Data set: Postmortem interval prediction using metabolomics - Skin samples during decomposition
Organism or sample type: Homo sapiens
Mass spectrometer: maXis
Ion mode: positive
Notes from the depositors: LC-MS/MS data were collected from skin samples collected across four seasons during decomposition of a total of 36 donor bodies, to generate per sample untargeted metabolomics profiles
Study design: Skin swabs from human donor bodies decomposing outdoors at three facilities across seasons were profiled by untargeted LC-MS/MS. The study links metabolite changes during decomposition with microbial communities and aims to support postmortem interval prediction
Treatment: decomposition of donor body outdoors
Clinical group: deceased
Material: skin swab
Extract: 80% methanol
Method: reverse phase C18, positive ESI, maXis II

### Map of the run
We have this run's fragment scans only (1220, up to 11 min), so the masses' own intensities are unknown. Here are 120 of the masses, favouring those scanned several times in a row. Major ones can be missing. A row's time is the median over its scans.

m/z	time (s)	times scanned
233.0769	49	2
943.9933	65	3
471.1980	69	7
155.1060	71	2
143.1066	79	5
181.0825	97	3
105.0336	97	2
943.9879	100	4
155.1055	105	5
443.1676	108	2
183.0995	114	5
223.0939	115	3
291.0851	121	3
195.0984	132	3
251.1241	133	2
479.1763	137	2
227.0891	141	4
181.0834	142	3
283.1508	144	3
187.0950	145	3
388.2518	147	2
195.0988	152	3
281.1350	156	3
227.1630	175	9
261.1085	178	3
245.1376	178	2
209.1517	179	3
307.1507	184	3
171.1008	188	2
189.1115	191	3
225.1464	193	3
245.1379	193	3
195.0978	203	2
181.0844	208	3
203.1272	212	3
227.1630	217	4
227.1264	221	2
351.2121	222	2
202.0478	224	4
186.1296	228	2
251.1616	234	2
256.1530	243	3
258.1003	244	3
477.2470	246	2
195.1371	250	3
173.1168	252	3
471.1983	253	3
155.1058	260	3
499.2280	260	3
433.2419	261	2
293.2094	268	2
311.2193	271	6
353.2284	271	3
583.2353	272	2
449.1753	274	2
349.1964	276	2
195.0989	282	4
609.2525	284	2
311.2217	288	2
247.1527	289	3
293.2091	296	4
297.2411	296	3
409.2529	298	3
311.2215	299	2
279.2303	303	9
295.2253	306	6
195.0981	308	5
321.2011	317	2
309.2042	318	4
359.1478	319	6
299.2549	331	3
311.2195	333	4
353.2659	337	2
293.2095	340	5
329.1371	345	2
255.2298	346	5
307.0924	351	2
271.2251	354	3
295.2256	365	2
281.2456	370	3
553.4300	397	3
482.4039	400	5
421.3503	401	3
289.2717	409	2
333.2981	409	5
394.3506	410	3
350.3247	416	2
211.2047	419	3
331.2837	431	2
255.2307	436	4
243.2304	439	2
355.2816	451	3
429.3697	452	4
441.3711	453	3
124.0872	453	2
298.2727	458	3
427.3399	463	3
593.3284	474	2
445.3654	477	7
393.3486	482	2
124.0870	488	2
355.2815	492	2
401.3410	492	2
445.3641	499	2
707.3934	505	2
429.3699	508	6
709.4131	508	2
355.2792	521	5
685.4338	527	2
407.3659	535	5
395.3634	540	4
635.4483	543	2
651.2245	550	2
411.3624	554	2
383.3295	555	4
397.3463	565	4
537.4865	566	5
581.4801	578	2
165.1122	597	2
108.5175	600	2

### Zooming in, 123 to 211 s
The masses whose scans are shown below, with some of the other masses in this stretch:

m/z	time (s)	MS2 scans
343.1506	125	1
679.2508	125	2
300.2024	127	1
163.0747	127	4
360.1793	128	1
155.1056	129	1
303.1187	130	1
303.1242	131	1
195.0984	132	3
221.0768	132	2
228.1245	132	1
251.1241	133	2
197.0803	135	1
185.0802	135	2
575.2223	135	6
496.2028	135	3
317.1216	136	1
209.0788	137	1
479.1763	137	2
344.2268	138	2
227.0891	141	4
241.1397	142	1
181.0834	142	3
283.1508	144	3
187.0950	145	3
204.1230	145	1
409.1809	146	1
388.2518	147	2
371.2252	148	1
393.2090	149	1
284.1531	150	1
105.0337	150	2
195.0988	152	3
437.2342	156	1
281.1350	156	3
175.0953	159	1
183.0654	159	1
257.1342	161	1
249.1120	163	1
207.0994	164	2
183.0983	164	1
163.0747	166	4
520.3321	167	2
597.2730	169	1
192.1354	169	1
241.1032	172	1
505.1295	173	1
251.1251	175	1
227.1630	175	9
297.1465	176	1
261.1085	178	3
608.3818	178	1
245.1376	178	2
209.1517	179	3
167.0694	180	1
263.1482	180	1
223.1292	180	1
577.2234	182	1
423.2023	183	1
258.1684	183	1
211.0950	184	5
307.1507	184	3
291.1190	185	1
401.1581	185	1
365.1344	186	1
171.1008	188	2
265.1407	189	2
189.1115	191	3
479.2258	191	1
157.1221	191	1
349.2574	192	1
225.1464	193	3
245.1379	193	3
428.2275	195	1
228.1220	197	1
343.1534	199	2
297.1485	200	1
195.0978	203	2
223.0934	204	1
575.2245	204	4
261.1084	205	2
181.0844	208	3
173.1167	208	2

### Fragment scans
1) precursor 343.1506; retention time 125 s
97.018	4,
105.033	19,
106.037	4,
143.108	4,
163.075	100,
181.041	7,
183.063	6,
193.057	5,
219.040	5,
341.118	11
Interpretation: [M+H]+ of C20H22O5; best candidate, uncertain: Di(propylene glycol) dibenzoate, CC(COCC(C)OC(=O)c1ccccc1)OC(=O)c1ccccc1. Confidence 0.55.
Assigned peaks:
m/z 105.033 C7H5O+
m/z 143.108 C8H15O2+
m/z 163.075 C10H11O2+
Structure candidates for C20H22O5 [M+H]+, most likely first:
Di(propylene glycol) dibenzoate, CC(COCC(C)OC(=O)c1ccccc1)OC(=O)c1ccccc1, p=55%
2-(2-benzoyloxypropoxy)propyl benzoate, CC(COC(=O)c1ccccc1)OCC(C)OC(=O)c1ccccc1, p=7%
3-(3-benzoyloxypropoxy)propyl benzoate, O=C(OCCCOCCCOC(=O)c1ccccc1)c1ccccc1, p=6%
something else, p=32%

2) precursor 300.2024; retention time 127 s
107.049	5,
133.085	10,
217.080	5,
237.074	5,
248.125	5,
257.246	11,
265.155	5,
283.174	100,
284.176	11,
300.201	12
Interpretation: Likely Hexaethylene glycol, OCCOCCOCCOCCOCCOCCO (C12H26O7, [M+NH4]+). A better scan would help confirm this. Confidence 0.75.
Assigned peaks:
m/z 107.049 C7H7O+
m/z 133.085 C6H13O3+ (*CCOCCOCCO)
m/z 283.174 C12H27O7+ (loss of NH3)
m/z 300.201 C12H30NO7+ precursor
Structure candidates for C12H26O7 [M+NH4]+, most likely first:
Hexaethylene glycol, OCCOCCOCCOCCOCCOCCO, p=75%
something else, p=25%

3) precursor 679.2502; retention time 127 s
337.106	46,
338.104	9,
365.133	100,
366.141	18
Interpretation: Best ion formula, uncertain: C35H35N8O5S+. A better scan would help confirm this. Confidence 0.66.
Structure candidates for C35H34N8O5S [M+H]+, most likely first:
[C-]#[N+]C(=Cc1cc2c(s1)-c1ccc(N(C)CCOC(=O)NCc3ccc(COc4nc(N)nc5nc[nH]c45)cc3)cc1C2(C)C)C(=O)OC, p=24%
COC(=O)C(C#N)=Cc1cc2c(s1)-c1ccc(N(C)CCOC(=O)NCc3ccc(COc4nc(N)nc5nc[nH]c45)cc3)cc1C2(C)C, p=7%
something else, p=69%

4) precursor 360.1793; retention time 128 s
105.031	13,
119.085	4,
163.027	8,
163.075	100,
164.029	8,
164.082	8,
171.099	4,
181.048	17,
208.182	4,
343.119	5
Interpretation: [M+NH4]+ of C20H22O5; best candidate, uncertain: Di(propylene glycol) dibenzoate, CC(COCC(C)OC(=O)c1ccccc1)OC(=O)c1ccccc1. A better scan would help confirm this. Confidence 0.56.
Assigned peaks:
m/z 119.085 C9H11+
m/z 163.075 C10H11O2+
Structure candidates for C20H22O5 [M+NH4]+, most likely first:
Di(propylene glycol) dibenzoate, CC(COCC(C)OC(=O)c1ccccc1)OC(=O)c1ccccc1, p=56%
3-(3-benzoyloxypropoxy)propyl benzoate, O=C(OCCCOCCCOC(=O)c1ccccc1)c1ccccc1, p=9%
2-(2-benzoyloxypropoxy)propyl benzoate, CC(COC(=O)c1ccccc1)OCC(C)OC(=O)c1ccccc1, p=9%
something else, p=26%

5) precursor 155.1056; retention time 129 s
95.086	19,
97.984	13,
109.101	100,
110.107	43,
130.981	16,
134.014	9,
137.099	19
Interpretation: Precursor loses CH2O2 to 109.101, C2H4O2 to 95.086.

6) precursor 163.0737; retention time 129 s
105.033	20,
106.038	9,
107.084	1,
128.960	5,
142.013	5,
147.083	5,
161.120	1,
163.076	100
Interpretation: Ion formula C10H11O2+; adduct and structure open. A better scan would help confirm this.

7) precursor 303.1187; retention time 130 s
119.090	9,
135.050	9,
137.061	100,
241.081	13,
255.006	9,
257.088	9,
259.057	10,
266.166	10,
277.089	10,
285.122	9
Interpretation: C17H19O5+; most likely C17H18O5 as [M+H]+. No structure assigned. A better scan would help confirm this. Confidence 0.76.
Assigned peaks:
m/z 137.061 C8H9O2+

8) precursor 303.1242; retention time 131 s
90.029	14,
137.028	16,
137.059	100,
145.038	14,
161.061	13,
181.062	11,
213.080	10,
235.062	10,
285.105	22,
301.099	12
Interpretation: C17H19O5+; most likely C17H18O5 as [M+H]+. No structure assigned. A better scan would help confirm this. Confidence 0.78.
Assigned peaks:
m/z 137.059 C8H9O2+
m/z 161.061 C10H9O2+
m/z 235.062 C12H11O5+ (loss of C5H8)

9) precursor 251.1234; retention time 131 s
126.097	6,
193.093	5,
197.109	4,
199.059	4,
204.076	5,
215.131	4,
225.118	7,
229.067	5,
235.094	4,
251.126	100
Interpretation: Best ion formula, uncertain: C12H20NaO4+. Another ion of the same compound would help confirm this.

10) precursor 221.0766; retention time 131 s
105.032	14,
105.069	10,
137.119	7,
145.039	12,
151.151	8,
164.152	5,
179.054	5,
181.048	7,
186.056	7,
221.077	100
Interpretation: Best ion formula, uncertain: C10H14NaO4+. Another ion of the same compound would help confirm this.

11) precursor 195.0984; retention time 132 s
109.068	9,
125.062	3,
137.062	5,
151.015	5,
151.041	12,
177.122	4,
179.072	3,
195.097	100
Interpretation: Best ion formula, uncertain: C9H16NaO3+. A better scan would help confirm this.

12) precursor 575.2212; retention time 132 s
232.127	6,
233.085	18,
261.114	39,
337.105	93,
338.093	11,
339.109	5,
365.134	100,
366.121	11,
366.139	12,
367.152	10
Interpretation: C31H36NaO9+; most likely C31H36O9 as [M+Na]+. No structure assigned. A better scan would help confirm this. Confidence 0.73.
Assigned peaks:
m/z 261.114 C15H17O4+
m/z 339.109 C16H19O8+
m/z 365.134 C20H22NaO5+

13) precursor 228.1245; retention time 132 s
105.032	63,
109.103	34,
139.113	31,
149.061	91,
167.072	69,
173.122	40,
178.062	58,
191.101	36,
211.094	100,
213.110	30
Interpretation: Best ion formula, uncertain: C11H18NO4+. Another ion of the same compound would help confirm this.

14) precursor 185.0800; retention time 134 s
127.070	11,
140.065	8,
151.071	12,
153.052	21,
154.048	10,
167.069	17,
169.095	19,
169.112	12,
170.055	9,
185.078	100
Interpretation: Precursor loses H2O to 167.069.

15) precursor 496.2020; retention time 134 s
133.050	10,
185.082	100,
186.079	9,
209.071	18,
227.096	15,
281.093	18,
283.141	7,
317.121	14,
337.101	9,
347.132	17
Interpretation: C20H34NO13+; most likely C20H30O13 as [M+NH4]+. No structure assigned. Confidence 0.78.
Assigned peaks:
m/z 133.050 C5H9O4+
m/z 185.082 C9H13O4+
m/z 283.141 C11H23O8+
m/z 317.121 C14H21O8+
m/z 347.132 C15H23O9+

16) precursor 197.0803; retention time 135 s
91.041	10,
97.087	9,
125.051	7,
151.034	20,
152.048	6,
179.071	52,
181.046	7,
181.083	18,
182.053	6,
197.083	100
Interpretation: C10H13O4+; most likely C10H12O4 as [M+H]+. No structure assigned. Confidence 0.73.
Assigned peaks:
m/z 91.041 C3H7O3+
m/z 179.071 C10H11O3+ (loss of H2O)
m/z 197.083 C10H13O4+ precursor
Structure candidates for C10H12O4 [M+H]+, most likely first:
6-(2-hydroxyethyl)-2,3-dihydro-1,4-benzodioxin-5-ol, OCCc1ccc2c(c1O)OCCO2, p=10%
Divaric acid, CCCc1cc(O)cc(O)c1C(=O)O, p=3%
something else, p=87%

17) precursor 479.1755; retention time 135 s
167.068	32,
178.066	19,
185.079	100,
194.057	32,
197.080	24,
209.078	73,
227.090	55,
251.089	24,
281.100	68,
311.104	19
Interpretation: [M+H]+ of C20H30O13; probably Kelampayoside A, COc1cc(OC2OC(COC3OCC(O)(CO)C3O)C(O)C(O)C2O)cc(OC)c1OC or a near isomer. Confidence 0.84. Likely class: Organooxygen compounds.
Assigned peaks:
m/z 185.079 C9H13O4+
m/z 197.080 C10H13O4+
m/z 227.090 C11H15O5+
m/z 251.089 C13H15O5+
m/z 281.100 C14H17O6+
Structure candidates for C20H30O13 [M+H]+, most likely first:
Kelampayoside A, COc1cc(OC2OC(COC3OCC(O)(CO)C3O)C(O)C(O)C2O)cc(OC)c1OC, p=23%
COc1cc(OC2OC(COC3OCC(O)C(O)C3O)C(O)C(O)C2O)cc(OC)c1OC, p=3%
something else, p=74%

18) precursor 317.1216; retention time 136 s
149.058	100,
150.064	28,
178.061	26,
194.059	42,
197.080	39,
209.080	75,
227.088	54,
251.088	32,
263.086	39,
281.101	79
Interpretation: Ion formula C14H21O8+; adduct and structure open. Possibly formed in the source. Confidence 0.98.
Assigned peaks:
m/z 149.058 C9H9O2+
m/z 197.080 C10H13O4+
m/z 209.080 C11H13O4+
m/z 281.101 C14H17O6+ (loss of 2 H2O)

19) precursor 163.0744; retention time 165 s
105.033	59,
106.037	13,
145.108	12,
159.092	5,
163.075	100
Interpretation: Ion formula C10H11O2+; adduct and structure open. Possibly formed in the source. Confidence 1.00.
Assigned peaks:
m/z 105.033 C7H5O+ (loss of C3H6O)
m/z 163.075 C10H11O2+ precursor

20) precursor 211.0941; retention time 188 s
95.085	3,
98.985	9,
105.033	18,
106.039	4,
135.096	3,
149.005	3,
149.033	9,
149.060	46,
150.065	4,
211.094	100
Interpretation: Ranked ion formulas (unconfirmed): C11H15O4+, score 0.40.

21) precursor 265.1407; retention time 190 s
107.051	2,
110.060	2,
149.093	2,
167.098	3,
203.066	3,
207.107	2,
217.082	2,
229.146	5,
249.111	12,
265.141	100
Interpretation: Best ion formula, uncertain: C15H21O4+. A better scan would help confirm this.

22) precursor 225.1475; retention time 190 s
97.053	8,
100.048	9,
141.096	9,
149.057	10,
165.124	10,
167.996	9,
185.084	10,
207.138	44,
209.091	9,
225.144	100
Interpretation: Precursor loses H2O to 207.138. Ranked ion formulas (unconfirmed): C13H21O3+, score 0.44.

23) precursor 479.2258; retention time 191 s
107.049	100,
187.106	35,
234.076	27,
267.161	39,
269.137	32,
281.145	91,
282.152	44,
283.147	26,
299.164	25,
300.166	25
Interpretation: C25H35O9+; most likely C25H34O9 as [M+H]+. No structure assigned. A better scan would help confirm this. Confidence 0.70.
Assigned peaks:
m/z 107.049 C7H7O+
m/z 267.161 C15H23O4+
m/z 269.137 C14H21O5+
m/z 283.147 C22H19+
m/z 299.164 C19H23O3+
Structure candidates for C25H34O9 [M+H]+, most likely first:
OCC1OC(OC(CCc2ccc(O)cc2)CC(O)CCc2ccc(O)cc2)C(O)C(O)C1O, p=24%
OCC1OC(OC(CCc2ccc(O)cc2)C(O)CCCc2ccc(O)cc2)C(O)C(O)C1O, p=6%
something else, p=70%

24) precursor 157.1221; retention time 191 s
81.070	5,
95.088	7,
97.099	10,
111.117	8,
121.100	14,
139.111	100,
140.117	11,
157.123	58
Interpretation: C9H17O2+; most likely C9H16O2 as [M+H]+. No structure assigned. Confidence 0.77. Likely class: Lactones. A better scan would help confirm this.
Assigned peaks:
m/z 81.070 C6H9+ (loss of C3H8O2)
m/z 111.117 C8H15+ (loss of CH2O2)
m/z 121.100 C9H13+ (loss of 2 H2O)
m/z 139.111 C9H15O+ (loss of H2O)
m/z 157.123 C9H17O2+ precursor
Structure candidates for C9H16O2 [M+H]+, most likely first:
Delta-nonalactone, CCCCC1CCCC(=O)O1, p=21%
3-Methyl-4-octanolide, CCCCC1OC(=O)CC1C, p=10%
-Nonanolactone, CCCCCC1CCC(=O)O1, p=5%
4-hexyloxetan-2-one, CCCCCCC1CC(=O)O1, p=3%
something else, p=61%

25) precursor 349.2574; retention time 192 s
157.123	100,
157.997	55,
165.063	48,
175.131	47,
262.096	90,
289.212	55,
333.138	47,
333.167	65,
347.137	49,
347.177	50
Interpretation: Unknown.

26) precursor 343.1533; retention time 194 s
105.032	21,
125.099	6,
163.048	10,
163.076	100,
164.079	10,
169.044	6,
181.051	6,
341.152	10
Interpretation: Likely Di(propylene glycol) dibenzoate, CC(COCC(C)OC(=O)c1ccccc1)OC(=O)c1ccccc1 (C20H22O5, [M+H]+). A better scan would help confirm this. Confidence 0.74.
Assigned peaks:
m/z 105.032 C7H5O+ benzoyl
m/z 163.076 C10H11O2+ (*CC(C)OC(=O)c1ccccc1)
m/z 181.051 C9H9O4+
Structure candidates for C20H22O5 [M+H]+, most likely first:
Di(propylene glycol) dibenzoate, CC(COCC(C)OC(=O)c1ccccc1)OC(=O)c1ccccc1, p=74%
2-(2-benzoyloxypropoxy)propyl benzoate, CC(COC(=O)c1ccccc1)OCC(C)OC(=O)c1ccccc1, p=5%
something else, p=21%

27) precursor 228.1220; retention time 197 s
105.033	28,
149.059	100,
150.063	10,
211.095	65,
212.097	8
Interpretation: Likely 2-(2-Hydroxyethoxy)ethyl benzoate, O=C(OCCOCCO)c1ccccc1 (C11H14O4, [M+NH4]+). Confidence 0.80. Likely class: Benzene and substituted derivatives.
Assigned peaks:
m/z 105.033 C7H5O+ benzoyl
m/z 149.059 C9H9O2+ (*CCOC(=O)c1ccccc1)
m/z 211.095 C11H15O4+ (loss of NH3)
Structure candidates for C11H14O4 [M+NH4]+, most likely first:
2-(2-Hydroxyethoxy)ethyl benzoate, O=C(OCCOCCO)c1ccccc1, p=80%
something else, p=20%

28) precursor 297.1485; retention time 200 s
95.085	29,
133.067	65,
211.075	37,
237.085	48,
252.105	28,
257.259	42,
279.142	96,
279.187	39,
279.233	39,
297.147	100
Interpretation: Ion formula C19H21O3+; adduct and structure open. A better scan would help confirm this. Some main peaks are unassigned, so the spectrum may be mixed.

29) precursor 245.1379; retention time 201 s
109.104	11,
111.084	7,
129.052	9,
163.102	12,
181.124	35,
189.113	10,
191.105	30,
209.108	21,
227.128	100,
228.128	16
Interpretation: Best ion formula, uncertain: C12H21O5+. Confidence 0.57.
Assigned peaks:
m/z 181.124 C11H17O2+ (loss of CH2O2 + H2O)
m/z 189.113 C9H17O4+ (loss of C3H4O)
m/z 191.105 C12H15O2+ (loss of 3 H2O)
m/z 227.128 C12H19O4+ (loss of H2O)

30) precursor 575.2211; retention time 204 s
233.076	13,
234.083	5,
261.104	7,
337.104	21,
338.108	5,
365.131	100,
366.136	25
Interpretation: Best ion formula, uncertain: C31H36NaO9+. A better scan would help confirm this. Some main peaks are unassigned, so the spectrum may be mixed.

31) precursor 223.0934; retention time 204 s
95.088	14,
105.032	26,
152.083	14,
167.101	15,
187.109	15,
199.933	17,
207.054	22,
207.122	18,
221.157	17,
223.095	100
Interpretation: Best ion formula, uncertain: C12H15O4+. A better scan would help confirm this.

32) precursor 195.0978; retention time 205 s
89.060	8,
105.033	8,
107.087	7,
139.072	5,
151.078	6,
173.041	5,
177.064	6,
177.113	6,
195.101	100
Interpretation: Best ion formula, uncertain: C9H16NaO3+. Another ion of the same compound would help confirm this.

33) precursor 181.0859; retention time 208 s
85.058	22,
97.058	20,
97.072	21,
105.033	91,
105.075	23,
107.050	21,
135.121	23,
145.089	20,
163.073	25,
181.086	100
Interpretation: C10H13O3+; most likely C10H12O3 as [M+H]+. No structure assigned.

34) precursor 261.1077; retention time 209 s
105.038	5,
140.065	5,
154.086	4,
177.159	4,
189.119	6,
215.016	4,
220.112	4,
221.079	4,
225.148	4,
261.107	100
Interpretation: Ion formula C13H18NaO4+; adduct and structure open. Another ion of the same compound would help confirm this.

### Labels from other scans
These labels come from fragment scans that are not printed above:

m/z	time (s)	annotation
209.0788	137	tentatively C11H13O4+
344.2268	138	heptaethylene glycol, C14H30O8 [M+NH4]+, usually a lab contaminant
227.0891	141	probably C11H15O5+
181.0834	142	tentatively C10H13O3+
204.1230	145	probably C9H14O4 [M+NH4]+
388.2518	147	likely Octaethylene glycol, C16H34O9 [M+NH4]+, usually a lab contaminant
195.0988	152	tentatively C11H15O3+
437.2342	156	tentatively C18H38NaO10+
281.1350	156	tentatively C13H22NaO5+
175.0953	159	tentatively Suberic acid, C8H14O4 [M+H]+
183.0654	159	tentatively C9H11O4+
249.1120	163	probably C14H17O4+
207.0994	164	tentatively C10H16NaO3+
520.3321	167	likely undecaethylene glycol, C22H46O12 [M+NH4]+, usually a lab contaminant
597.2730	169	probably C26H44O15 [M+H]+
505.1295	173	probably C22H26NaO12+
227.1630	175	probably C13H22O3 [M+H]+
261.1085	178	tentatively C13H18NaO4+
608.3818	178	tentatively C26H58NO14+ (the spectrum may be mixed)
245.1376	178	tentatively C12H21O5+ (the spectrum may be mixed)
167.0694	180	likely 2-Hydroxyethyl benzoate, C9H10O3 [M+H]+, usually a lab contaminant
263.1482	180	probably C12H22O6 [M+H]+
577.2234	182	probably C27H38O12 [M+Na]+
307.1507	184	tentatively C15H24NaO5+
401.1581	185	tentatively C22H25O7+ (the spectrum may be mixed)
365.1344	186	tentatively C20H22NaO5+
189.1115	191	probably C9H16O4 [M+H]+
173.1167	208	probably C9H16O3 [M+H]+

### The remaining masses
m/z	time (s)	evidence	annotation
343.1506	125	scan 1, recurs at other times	tentatively Di(propylene glycol) dibenzoate, C20H22O5 [M+H]+, usually a lab contaminant (perhaps background, or a peak's tail)
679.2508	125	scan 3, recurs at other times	tentatively C35H35N8O5S+ (perhaps background, or a peak's tail)
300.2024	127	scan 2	likely Hexaethylene glycol, C12H26O7 [M+NH4]+, usually a lab contaminant
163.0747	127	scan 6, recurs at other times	probably C10H11O2+ (perhaps background, or a peak's tail)
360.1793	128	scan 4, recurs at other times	tentatively Di(propylene glycol) dibenzoate, C20H22O5 [M+NH4]+, usually a lab contaminant (perhaps background, or a peak's tail)
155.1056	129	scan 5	unassigned
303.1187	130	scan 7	probably C17H18O5 [M+H]+
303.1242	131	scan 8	probably C17H18O5 [M+H]+
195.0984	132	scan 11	tentatively C9H16NaO3+
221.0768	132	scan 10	tentatively C10H14NaO4+
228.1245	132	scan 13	tentatively C11H18NO4+
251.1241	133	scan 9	tentatively C12H20NaO4+
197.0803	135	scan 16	probably C10H12O4 [M+H]+
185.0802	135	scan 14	unassigned
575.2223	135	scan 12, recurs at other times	probably C31H36O9 [M+Na]+ (perhaps background, or a peak's tail)
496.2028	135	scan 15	probably C20H30O13 [M+NH4]+
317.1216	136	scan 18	C14H21O8+
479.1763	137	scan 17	likely Kelampayoside A or an isomer, C20H30O13 [M+H]+
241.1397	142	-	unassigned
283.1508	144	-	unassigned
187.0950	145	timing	probably [M+H]+ of the molecule that gives 204.1230 (C9H14O4)
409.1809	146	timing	probably [M+K]+ of the molecule that gives 388.2518 (likely Octaethylene glycol), usually a lab contaminant
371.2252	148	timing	probably [M+H]+ of the molecule that gives 388.2518 (likely Octaethylene glycol), usually a lab contaminant
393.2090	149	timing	probably [M+Na]+ of the molecule that gives 388.2518 (likely Octaethylene glycol), usually a lab contaminant
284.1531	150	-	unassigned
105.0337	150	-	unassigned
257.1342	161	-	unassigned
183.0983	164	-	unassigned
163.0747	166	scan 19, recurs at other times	C10H11O2+ (perhaps background, or a peak's tail)
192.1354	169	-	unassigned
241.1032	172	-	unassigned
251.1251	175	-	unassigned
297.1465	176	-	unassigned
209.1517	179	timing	probably [M+H-H2O]+ of the molecule that gives 227.1630 (C13H22O3)
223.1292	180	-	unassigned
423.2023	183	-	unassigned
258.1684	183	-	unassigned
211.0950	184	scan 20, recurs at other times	unassigned (perhaps background, or a peak's tail)
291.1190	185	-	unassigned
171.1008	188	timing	probably [M+H-H2O]+ of the molecule that gives 189.1115 (C9H16O4)
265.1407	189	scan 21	tentatively C15H21O4+
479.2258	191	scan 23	probably C25H34O9 [M+H]+
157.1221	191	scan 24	probably C9H16O2 [M+H]+
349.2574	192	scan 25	unassigned
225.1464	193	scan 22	unassigned
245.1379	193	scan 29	tentatively C12H21O5+
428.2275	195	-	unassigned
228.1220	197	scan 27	likely 2-(2-Hydroxyethoxy)ethyl benzoate, C11H14O4 [M+NH4]+, usually a lab contaminant
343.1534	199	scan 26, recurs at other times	likely Di(propylene glycol) dibenzoate, C20H22O5 [M+H]+, usually a lab contaminant (perhaps background, or a peak's tail)
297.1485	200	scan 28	probably C19H21O3+ (the spectrum may be mixed)
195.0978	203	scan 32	tentatively C9H16NaO3+
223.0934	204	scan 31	tentatively C12H15O4+
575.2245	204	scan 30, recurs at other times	tentatively C31H36NaO9+ (the spectrum may be mixed) (perhaps background, or a peak's tail)
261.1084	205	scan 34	probably C13H18NaO4+
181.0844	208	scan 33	probably C10H12O3 [M+H]+

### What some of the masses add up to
- At 145 s, 2 masses probably come from one molecule, C9H14O4: 204.1230 [M+NH4]+ and 187.0950 [M+H]+.
- At 147 s, 4 masses probably come from one molecule, likely Octaethylene glycol (C16H34O9), usually a lab contaminant: 388.2518 [M+NH4]+, 371.2252 [M+H]+, 393.2090 [M+Na]+ and 409.1809 [M+K]+.
- At 175 s, 2 masses probably come from one molecule, C13H22O3: 227.1630 [M+H]+ and 209.1517 [M+H-H2O]+.
- At 191 s, 2 masses probably come from one molecule, C9H16O4: 189.1115 [M+H]+ and 171.1008 [M+H-H2O]+.